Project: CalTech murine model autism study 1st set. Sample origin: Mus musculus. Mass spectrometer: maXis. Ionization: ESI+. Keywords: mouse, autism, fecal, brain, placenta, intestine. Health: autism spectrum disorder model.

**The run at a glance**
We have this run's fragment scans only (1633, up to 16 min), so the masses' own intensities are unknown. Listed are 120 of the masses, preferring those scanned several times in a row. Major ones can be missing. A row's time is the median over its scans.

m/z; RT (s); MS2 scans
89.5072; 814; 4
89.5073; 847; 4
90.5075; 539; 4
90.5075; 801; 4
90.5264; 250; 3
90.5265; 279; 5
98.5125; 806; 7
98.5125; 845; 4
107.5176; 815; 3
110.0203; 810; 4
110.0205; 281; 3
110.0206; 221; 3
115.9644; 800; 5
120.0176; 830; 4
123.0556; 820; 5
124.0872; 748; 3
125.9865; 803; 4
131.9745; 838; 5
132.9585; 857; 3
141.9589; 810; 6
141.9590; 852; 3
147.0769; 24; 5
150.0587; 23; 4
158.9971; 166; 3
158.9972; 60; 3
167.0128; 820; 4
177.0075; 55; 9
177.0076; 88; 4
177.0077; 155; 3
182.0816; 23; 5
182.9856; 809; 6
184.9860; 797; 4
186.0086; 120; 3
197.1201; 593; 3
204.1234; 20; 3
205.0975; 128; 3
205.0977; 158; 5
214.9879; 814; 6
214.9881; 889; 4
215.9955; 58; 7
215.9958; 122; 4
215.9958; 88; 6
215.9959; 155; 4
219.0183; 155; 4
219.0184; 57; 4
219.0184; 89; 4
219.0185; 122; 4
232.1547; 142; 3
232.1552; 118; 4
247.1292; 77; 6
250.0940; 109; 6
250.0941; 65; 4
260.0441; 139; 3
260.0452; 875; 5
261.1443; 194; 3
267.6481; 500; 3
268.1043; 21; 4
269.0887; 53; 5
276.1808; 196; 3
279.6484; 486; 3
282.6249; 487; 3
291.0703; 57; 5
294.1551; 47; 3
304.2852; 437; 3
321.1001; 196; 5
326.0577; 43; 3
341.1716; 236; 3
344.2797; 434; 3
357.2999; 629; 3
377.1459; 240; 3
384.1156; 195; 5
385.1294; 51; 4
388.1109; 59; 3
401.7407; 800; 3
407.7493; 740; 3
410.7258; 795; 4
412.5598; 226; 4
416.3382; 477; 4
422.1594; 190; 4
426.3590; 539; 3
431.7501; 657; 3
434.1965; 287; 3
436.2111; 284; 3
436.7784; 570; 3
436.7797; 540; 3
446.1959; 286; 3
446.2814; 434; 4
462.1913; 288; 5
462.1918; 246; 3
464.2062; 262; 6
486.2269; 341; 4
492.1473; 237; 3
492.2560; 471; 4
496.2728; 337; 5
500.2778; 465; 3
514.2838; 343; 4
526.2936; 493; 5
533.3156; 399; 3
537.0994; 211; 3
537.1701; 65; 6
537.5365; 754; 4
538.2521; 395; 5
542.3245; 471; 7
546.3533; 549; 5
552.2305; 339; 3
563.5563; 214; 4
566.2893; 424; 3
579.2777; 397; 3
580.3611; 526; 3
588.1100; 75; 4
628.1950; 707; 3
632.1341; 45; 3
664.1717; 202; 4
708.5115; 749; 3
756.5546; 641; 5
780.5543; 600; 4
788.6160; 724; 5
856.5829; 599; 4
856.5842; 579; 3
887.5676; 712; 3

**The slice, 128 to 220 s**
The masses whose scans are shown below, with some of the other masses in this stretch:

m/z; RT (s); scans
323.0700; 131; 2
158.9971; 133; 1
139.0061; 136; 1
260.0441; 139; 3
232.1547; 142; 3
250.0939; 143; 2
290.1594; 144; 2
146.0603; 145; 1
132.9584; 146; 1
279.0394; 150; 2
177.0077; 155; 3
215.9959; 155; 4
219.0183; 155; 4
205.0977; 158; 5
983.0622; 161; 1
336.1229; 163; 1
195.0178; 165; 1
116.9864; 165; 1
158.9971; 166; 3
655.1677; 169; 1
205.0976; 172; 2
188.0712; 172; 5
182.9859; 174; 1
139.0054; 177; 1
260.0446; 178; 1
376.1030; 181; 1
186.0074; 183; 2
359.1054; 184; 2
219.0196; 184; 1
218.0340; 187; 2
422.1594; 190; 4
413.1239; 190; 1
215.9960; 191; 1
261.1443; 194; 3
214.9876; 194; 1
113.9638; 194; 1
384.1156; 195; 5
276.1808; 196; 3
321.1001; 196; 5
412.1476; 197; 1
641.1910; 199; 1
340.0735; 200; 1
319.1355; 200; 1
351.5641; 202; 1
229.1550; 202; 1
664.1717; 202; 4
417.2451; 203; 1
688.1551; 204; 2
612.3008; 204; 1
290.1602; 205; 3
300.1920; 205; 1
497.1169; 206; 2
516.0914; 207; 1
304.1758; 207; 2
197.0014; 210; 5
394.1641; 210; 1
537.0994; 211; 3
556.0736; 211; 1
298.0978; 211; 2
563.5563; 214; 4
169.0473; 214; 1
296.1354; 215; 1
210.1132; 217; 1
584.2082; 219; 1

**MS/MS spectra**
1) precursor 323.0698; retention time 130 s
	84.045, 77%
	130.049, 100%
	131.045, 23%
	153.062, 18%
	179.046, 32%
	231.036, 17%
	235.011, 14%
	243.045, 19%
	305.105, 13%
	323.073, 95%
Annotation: Fragments with one fitting formula: 130.049 C5H8NO3+, 84.045 C4H6NO+. Possible markers: 84.045 (glutamate or glutamine fragment).

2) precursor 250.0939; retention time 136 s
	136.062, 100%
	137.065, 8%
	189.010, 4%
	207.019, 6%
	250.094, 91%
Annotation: Unassigned.

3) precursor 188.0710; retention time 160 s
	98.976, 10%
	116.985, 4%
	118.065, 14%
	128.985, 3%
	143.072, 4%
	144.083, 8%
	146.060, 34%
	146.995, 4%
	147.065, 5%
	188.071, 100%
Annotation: The ion is C11H10NO2+. (p = 0.98).
Peaks: 118.065 = C8H8N+ loss of C3H2O2; 143.072 = C10H9N+•; 146.060 = C9H8NO+ loss of C2H2O; 188.071 = precursor

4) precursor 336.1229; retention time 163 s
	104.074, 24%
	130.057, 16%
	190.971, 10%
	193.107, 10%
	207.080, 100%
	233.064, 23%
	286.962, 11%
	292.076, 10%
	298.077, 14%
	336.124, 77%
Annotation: Tentative composition C20H18NO4+. (p = 0.53).
Peaks: 207.080 = C15H11O+; 336.124 = precursor

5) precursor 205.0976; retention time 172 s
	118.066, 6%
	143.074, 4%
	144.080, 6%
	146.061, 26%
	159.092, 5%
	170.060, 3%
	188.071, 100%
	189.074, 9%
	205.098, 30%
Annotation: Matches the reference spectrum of Tryptophan. Formula C11H12N2O2, ion [M+H]+, structure NC(Cc1c[nH]c2ccccc12)C(=O)O. Could also be O=C(O)CNCc1c[nH]c2ccccc12. (Organoheterocyclic compounds / Indoles and derivatives).
Peaks: 118.066 = C8H8N+ loss of C3H5NO2; 144.080 = C10H10N+ loss of CH3NO2; 146.061 = C9H8NO+ loss of C2H5NO; 159.092 = C10H11N2+ loss of CH2O2; 170.060 = C11H8NO+ loss of H2O + NH3; 188.071 = C11H10NO2+ loss of NH3; 205.098 = precursor

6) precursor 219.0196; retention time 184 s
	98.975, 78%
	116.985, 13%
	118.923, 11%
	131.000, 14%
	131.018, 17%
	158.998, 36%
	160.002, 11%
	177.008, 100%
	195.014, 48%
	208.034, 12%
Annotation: Mass differences fit C2H2O to 177.008, C2H4O2 to 158.998.

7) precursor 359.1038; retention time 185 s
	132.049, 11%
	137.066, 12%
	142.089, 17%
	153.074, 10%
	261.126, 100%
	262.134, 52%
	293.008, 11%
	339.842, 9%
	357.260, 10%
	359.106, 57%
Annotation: Mass differences fit H3PO4 to 261.126.

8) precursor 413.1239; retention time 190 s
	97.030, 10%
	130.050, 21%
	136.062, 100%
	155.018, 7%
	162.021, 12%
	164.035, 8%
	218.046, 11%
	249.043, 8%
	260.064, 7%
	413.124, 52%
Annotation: Tentative composition C15H21N6O6S+. (p = 0.57).
Peaks: 130.050 = C5H8NO3+; 162.021 = C5H8NO3S+; 413.124 = precursor

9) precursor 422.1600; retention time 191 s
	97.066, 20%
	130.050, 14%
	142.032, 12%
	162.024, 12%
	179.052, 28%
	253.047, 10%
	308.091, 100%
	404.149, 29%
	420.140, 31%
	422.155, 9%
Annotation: Tentative composition C16H28N3O8S+. A better scan would help confirm this. (p = 0.64).
Peaks: 130.050 = C5H8NO3+; 142.032 = C6H8NOS+; 162.024 = C8H6N2S+•; 179.052 = C10H11OS+; 253.047 = C7H13N2O6S+; 404.149 = C16H26N3O7S+ loss of H2O; 422.155 = precursor

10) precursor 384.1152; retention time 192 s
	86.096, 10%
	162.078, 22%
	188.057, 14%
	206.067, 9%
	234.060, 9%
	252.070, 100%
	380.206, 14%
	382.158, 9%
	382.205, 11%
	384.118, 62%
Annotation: Fragments with one fitting formula: 86.096 C5H12N+. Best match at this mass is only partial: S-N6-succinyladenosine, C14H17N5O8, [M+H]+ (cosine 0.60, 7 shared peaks).

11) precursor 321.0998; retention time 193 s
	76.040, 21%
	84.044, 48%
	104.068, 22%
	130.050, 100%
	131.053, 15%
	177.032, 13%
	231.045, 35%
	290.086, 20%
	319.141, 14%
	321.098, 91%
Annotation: Fragments with one fitting formula: 84.044 C4H6NO+, 76.040 C2H6NO2+. Possible markers: 84.044 (glutamate or glutamine fragment).

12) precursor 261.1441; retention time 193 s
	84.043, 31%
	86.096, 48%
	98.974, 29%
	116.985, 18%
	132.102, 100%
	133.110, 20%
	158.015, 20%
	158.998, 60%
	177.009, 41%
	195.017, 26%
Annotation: Mass differences fit C5H7NO3 to 132.102. Fragments with one fitting formula: 132.102 C6H14NO2+, 86.096 C5H12N+. Possible markers: 86.096 (leucine or isoleucine immonium).

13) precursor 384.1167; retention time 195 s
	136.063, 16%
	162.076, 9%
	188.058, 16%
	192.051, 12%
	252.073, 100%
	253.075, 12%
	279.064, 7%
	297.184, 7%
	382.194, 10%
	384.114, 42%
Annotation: Tentatively S-N6-succinyladenosine, O=C(O)CC(Nc1ncnc2c1ncn2C1OC(CO)C(O)C1O)C(=O)O or a related isomer (C14H17N5O8, [M+H]+). (p = 0.61). Likely class: Purine nucleosides.
Structure candidates for C14H17N5O8 [M+H]+, most likely first: S-N6-succinyladenosine, O=C(O)CC(Nc1ncnc2c1ncn2C1OC(CO)C(O)C1O)C(=O)O, p=0.45; something else, p=0.55
Peaks: 136.063 = C7H8N2O+•; 188.058 = C10H8N2O2+•; 384.114 = precursor

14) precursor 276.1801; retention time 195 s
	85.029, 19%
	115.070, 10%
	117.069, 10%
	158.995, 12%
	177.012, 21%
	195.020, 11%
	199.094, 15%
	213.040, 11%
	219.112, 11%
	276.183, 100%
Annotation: Fragments with one fitting formula: 85.029 C4H5O2+.

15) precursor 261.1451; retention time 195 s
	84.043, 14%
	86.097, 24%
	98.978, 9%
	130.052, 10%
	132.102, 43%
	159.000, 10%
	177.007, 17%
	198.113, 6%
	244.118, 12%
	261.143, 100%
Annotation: Tentatively gamma-Glutamylleucine, CC(C)CC(NC(=O)CCC(N)C(=O)O)C(=O)O or a related isomer (C11H20N2O5, [M+H]+). (p = 0.58). Likely class: Carboxylic acids and derivatives.
Structure candidates for C11H20N2O5 [M+H]+, most likely first: gamma-Glutamylleucine, CC(C)CC(NC(=O)CCC(N)C(=O)O)C(=O)O, p=0.45; gamma-Glu-Ile, CCC(C)C(NC(=O)CCC(N)C(=O)O)C(=O)O, p=0.22; 2-[[(4S)-4-amino-4-carboxybutanoyl]amino]hexanoic acid, CCCCC(NC(=O)CCC(N)C(=O)O)C(=O)O, p=0.07; something else, p=0.26
Peaks: 84.043 = C4H6NO+; 86.097 = C5H12N+; 130.052 = C8H6N2+•; 132.102 = C6H14NO2+; 198.113 = C10H16NO3+ loss of CH5NO2; 244.118 = C11H18NO5+ loss of NH3; 261.143 = precursor

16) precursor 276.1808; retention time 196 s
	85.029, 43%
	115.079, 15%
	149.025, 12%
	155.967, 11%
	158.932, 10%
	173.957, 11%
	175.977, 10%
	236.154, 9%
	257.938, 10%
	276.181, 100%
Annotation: acylcarnitine; CAR 6:0;O; C13H25NO5; [M+H]+. The places of the oxygens and of any double bond are not determined.
Peaks: 85.029 = C4H5O2+; 276.181 = precursor

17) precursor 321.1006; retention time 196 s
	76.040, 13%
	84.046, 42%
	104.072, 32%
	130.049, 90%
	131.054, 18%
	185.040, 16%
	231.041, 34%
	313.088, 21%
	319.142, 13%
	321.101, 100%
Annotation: Fragments with one fitting formula: 130.049 C5H8NO3+, 76.040 C2H6NO2+.

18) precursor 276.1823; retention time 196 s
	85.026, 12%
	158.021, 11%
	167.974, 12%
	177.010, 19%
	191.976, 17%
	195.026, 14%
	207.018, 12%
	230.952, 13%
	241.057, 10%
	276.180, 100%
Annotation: Tentative composition C13H26NO5+. A better scan would help confirm this. Some main peaks are unassigned, so the spectrum may be mixed.

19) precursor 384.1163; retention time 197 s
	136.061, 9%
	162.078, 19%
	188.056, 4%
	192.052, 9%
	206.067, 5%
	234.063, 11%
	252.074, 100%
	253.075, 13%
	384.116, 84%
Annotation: Level 2: S-N6-succinyladenosine | C14H17N5O8 | [M+H]+ | O=C(O)CC(Nc1ncnc2c1ncn2C1OC(CO)C(O)C1O)C(=O)O. (Purine nucleosides).
Peaks: 162.078 = C7H8N5+; 206.067 = C8H8N5O2+; 252.074 = C11H12N2O5+•; 384.116 = precursor

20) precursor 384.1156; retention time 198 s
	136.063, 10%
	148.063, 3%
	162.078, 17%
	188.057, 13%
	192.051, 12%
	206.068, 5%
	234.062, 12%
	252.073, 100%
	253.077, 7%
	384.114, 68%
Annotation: C14H17N5O8, seen as [M+H]+. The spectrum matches S-N6-succinyladenosine, O=C(O)CC(Nc1ncnc2c1ncn2C1OC(CO)C(O)C1O)C(=O)O (MSI level 2). (Nucleosides, nucleotides, and analogues > Purine nucleosides).
Peaks: 162.078 = C7H8N5+; 192.051 = C7H6N5O2+; 234.062 = C9H8N5O3+; 384.114 = precursor

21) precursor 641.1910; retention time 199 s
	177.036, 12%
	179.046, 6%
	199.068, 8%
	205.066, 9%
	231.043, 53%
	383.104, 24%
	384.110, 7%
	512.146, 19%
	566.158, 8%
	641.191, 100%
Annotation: Mass differences fit C2H5NO2 to 566.158, C5H7NO3 to 512.146.

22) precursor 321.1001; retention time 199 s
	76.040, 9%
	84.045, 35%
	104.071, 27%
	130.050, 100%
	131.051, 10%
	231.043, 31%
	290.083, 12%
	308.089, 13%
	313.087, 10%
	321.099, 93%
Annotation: Fragments with one fitting formula: 130.050 C5H8NO3+, 104.071 C4H10NO2+, 84.045 C4H6NO+. Possible markers: 84.045 (glutamate or glutamine fragment).

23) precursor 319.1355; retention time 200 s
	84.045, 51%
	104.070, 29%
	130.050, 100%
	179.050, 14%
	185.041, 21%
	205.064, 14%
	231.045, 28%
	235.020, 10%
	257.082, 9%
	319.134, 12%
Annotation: Fragments with one fitting formula: 130.050 C5H8NO3+, 104.070 C4H10NO2+, 84.045 C4H6NO+. Possible markers: 84.045 (glutamate or glutamine fragment).

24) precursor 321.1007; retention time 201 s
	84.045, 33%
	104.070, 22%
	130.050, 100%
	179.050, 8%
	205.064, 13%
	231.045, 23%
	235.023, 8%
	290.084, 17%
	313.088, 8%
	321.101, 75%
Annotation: Ranked ion formulas (unconfirmed): C14H17N4O3S+ 0.66. Top candidate: [M+H]+ of C14H16N4O3S. If C14H17N4O3S+: peaks explained: 205.064 C7H13N2O3S+, 130.050 C5H8NO3+, 104.070 C4H10NO2+, 84.045 C4H6NO+.

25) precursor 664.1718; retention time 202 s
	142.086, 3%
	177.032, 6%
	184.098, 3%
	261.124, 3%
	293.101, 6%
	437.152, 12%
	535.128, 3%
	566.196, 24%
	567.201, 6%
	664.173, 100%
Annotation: Mass differences fit H3PO4 to 566.196, C5H7NO3 to 535.128. Fragments with one fitting formula: 142.086 C7H12NO2+.

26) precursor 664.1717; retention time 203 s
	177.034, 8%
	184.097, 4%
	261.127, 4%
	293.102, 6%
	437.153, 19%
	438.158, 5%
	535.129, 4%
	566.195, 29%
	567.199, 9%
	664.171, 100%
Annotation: Mass differences fit H3PO4 to 566.195, C5H7NO3 to 535.129.

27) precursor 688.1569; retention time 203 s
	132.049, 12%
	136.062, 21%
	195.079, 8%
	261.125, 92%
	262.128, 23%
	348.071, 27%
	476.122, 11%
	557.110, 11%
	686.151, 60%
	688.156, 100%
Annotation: [M+H]+ of C21H35N7O13P2S: 3'-Dephosphocoenzyme A, CC(C)(COP(=O)(O)OP(=O)(O)OCC1OC(n2cnc3c(N)ncnc32)C(O)C1O)C(O)C(=O)NCCC(=O)NCCS. (p = 1.00). Likely class: Purine nucleotides.
Structure candidates for C21H35N7O13P2S [M+H]+, most likely first: 3'-Dephosphocoenzyme A, CC(C)(COP(=O)(O)OP(=O)(O)OCC1OC(n2cnc3c(N)ncnc32)C(O)C1O)C(O)C(=O)NCCC(=O)NCCS, p=1.00; something else, p=0.00

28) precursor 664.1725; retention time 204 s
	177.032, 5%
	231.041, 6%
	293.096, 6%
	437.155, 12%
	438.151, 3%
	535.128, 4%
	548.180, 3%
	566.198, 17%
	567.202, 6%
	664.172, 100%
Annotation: Mass differences fit H3PO4 to 566.198, C5H7NO3 to 535.128.

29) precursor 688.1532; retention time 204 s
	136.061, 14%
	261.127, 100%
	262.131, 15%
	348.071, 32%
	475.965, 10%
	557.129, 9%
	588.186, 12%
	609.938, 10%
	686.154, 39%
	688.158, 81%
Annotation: [M+H]+ of C21H35N7O13P2S; best candidate, uncertain: 3'-Dephosphocoenzyme A, CC(C)(COP(=O)(O)OP(=O)(O)OCC1OC(n2cnc3c(N)ncnc32)C(O)C1O)C(O)C(=O)NCCC(=O)NCCS. (p = 0.56).
Structure candidates for C21H35N7O13P2S [M+H]+, most likely first: 3'-Dephosphocoenzyme A, CC(C)(COP(=O)(O)OP(=O)(O)OCC1OC(n2cnc3c(N)ncnc32)C(O)C1O)C(O)C(=O)NCCC(=O)NCCS, p=0.56; something else, p=0.44
Peaks: 475.965 = C9H12N5O12P2S+; 688.158 = precursor

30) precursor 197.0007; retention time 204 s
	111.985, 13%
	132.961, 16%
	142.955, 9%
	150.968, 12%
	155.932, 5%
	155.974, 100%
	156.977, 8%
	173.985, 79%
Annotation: Reads as inorganic or metal-containing ion. (p = 0.80)

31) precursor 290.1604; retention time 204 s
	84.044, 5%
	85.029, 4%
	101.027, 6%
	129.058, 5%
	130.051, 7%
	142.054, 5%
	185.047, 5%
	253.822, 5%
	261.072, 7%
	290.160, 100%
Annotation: Tentative composition C13H24NO6+. A better scan would help confirm this.

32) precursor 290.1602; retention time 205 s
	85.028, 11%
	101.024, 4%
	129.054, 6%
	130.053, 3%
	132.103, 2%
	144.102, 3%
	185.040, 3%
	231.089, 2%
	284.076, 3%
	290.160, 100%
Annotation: Level 3: CAR 6:1;O2 | C13H23NO6 | [M+H]+.
Peaks: 85.028 = C4H5O2+; 101.024 = C4H5O3+; 129.054 = C6H9O3+; 144.102 = C7H14NO2+; 290.160 = precursor

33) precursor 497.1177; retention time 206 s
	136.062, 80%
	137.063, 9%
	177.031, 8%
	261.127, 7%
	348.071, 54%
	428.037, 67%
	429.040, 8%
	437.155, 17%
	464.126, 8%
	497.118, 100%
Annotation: Tentative composition C18H22N6O9P+. A better scan would help confirm this. (p = 0.73).
Structure candidates for C18H21N6O9P [M+H]+, most likely first: 2-Amino-3-hydroxy-4-methylbenzoyl-AMP, Cc1ccc(C(=O)OP(=O)(O)OCC2OC(n3cnc4c(N)ncnc43)C(O)C2O)c(N)c1O, p=0.30; Cc1ncc(COP(=O)(O)OC2C(CO)OC(n3cnc4c(N)ncnc43)C2O)c(C=O)c1O, p=0.05; something else, p=0.65

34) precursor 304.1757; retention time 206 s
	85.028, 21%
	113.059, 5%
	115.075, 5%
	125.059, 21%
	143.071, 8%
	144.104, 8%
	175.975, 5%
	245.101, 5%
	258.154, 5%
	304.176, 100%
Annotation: Ion C14H26NO6+, likely [M+H]+ of C14H25NO6; structure open.

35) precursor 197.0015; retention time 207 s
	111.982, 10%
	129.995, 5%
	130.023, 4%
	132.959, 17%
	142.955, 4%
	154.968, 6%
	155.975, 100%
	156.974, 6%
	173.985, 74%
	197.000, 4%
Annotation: Reads as inorganic or metal-containing ion. (p = 0.80)

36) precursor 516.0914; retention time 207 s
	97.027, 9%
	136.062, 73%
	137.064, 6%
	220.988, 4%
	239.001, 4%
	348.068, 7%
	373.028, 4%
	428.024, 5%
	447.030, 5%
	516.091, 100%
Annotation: Tentative composition C14H24N5O12P2+. A better scan would help confirm this. (p = 0.67).
Structure candidates for C14H23N5O12P2 [M+H]+, most likely first: CC(O)C(O)COP(=O)(O)OP(=O)(O)OCC1OC(n2cnc3c(N)ncnc32)C(O)C1O, p=0.32; something else, p=0.68
Peaks: 428.024 = C11H16N3O11P2+ loss of C3H8N2O; 447.030 = C10H17N4O12P2+ loss of C4H7N; 516.091 = precursor

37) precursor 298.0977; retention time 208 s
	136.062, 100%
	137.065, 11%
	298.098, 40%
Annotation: [M+H]+ of C11H15N5O3S: 5'-methylthioadenosine, CSCC1OC(n2cnc3c(N)ncnc32)C(O)C1O, or an isomer much like it. (p = 0.95). Likely class: 5'-deoxyribonucleosides.
Structure candidates for C11H15N5O3S [M+H]+, most likely first: 5'-methylthioadenosine, CSCC1OC(n2cnc3c(N)ncnc32)C(O)C1O, p=0.47; something else, p=0.53
Peaks: 136.062 = C5H6N5+; 298.098 = precursor

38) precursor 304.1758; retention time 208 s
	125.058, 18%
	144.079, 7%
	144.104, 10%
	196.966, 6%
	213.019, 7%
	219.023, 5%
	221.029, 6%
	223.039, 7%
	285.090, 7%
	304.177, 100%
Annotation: The ion is C14H26NO6+. A better scan would help confirm this.

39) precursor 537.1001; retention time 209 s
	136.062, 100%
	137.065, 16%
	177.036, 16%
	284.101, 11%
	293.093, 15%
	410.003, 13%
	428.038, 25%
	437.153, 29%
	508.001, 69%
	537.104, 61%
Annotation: No annotation.

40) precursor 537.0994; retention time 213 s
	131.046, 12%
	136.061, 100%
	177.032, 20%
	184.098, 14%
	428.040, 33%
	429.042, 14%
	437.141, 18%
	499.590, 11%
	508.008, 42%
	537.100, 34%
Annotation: No annotation.

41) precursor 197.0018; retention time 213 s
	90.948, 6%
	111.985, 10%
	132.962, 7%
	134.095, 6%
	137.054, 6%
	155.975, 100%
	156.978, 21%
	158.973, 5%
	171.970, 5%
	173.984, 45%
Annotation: Reads as inorganic or metal-containing ion. (p = 0.80)

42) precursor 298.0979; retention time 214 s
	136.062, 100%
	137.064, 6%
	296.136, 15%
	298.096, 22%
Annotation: Tentatively 5'-methylthioadenosine, CSCC1OC(n2cnc3c(N)ncnc32)C(O)C1O or a related isomer (C11H15N5O3S, [M+H]+). (p = 0.69).
Structure candidates for C11H15N5O3S [M+H]+, most likely first: 5'-methylthioadenosine, CSCC1OC(n2cnc3c(N)ncnc32)C(O)C1O, p=0.22; something else, p=0.78
Peaks: 136.062 = C5H6N5+; 298.096 = precursor

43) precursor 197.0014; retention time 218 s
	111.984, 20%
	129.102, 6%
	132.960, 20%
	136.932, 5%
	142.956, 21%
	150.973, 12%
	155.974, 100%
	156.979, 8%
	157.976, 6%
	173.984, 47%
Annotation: Reads as inorganic or metal-containing ion. (p = 0.80)

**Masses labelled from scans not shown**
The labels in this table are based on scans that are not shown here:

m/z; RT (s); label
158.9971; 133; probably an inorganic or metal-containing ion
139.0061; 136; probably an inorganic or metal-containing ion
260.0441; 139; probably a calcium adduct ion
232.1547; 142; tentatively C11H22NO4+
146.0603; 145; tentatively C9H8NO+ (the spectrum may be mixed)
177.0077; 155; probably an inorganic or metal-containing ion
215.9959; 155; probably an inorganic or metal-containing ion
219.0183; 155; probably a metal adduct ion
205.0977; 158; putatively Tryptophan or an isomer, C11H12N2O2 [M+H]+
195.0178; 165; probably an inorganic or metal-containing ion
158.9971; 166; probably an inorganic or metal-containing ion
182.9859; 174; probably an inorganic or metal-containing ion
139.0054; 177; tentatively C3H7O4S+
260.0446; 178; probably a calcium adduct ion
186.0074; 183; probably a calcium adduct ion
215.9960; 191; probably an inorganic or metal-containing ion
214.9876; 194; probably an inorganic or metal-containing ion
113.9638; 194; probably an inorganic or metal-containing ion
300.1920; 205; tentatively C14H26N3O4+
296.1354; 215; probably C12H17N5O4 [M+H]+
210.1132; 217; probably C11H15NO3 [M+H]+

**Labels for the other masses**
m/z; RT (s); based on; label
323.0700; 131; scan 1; unknown
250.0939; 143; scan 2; unknown
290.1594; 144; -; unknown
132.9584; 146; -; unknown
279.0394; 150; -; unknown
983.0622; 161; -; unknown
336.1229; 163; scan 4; tentatively C20H18NO4+
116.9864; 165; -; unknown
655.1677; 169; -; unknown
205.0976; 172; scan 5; putatively Tryptophan or an isomer, C11H12N2O2 [M+H]+
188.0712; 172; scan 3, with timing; probably [M+H-NH3]+ of the molecule that gives 205.0976 (putatively Tryptophan or an isomer)
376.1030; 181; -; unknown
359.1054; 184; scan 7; unknown
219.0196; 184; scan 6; unknown
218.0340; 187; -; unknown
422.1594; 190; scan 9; tentatively C16H28N3O8S+
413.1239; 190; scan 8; tentatively C15H21N6O6S+
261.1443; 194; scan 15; tentatively gamma-Glutamylleucine or an isomer, C11H20N2O5 [M+H]+
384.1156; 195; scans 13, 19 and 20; putatively S-N6-succinyladenosine, C14H17N5O8 [M+H]+
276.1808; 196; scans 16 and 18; CAR 6:0;O, C13H25NO5 [M+H]+
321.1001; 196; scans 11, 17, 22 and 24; unknown
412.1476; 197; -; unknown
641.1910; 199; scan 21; unknown
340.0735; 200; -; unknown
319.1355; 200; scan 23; unknown
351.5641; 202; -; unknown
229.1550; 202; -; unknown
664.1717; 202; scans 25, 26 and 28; unknown
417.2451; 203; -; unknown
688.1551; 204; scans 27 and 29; 3'-Dephosphocoenzyme A, C21H35N7O13P2S [M+H]+
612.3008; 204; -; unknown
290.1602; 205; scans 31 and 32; CAR 6:1;O2, C13H23NO6 [M+H]+
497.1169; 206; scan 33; tentatively C18H22N6O9P+
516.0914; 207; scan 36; tentatively C14H24N5O12P2+
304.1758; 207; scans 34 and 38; probably C14H25NO6 [M+H]+
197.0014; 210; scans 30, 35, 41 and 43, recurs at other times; probably an inorganic or metal-containing ion (perhaps background, or a peak's tail)
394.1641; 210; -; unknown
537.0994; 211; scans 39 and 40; unknown
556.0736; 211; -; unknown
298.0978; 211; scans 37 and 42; 5'-methylthioadenosine or an isomer, C11H15N5O3S [M+H]+
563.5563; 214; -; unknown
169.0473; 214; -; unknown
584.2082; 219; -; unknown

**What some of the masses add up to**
- At 172 s, 2 masses probably come from one molecule, putatively Tryptophan or an isomer (C11H12N2O2): 205.0976 [M+H]+ and 188.0712 [M+H-NH3]+.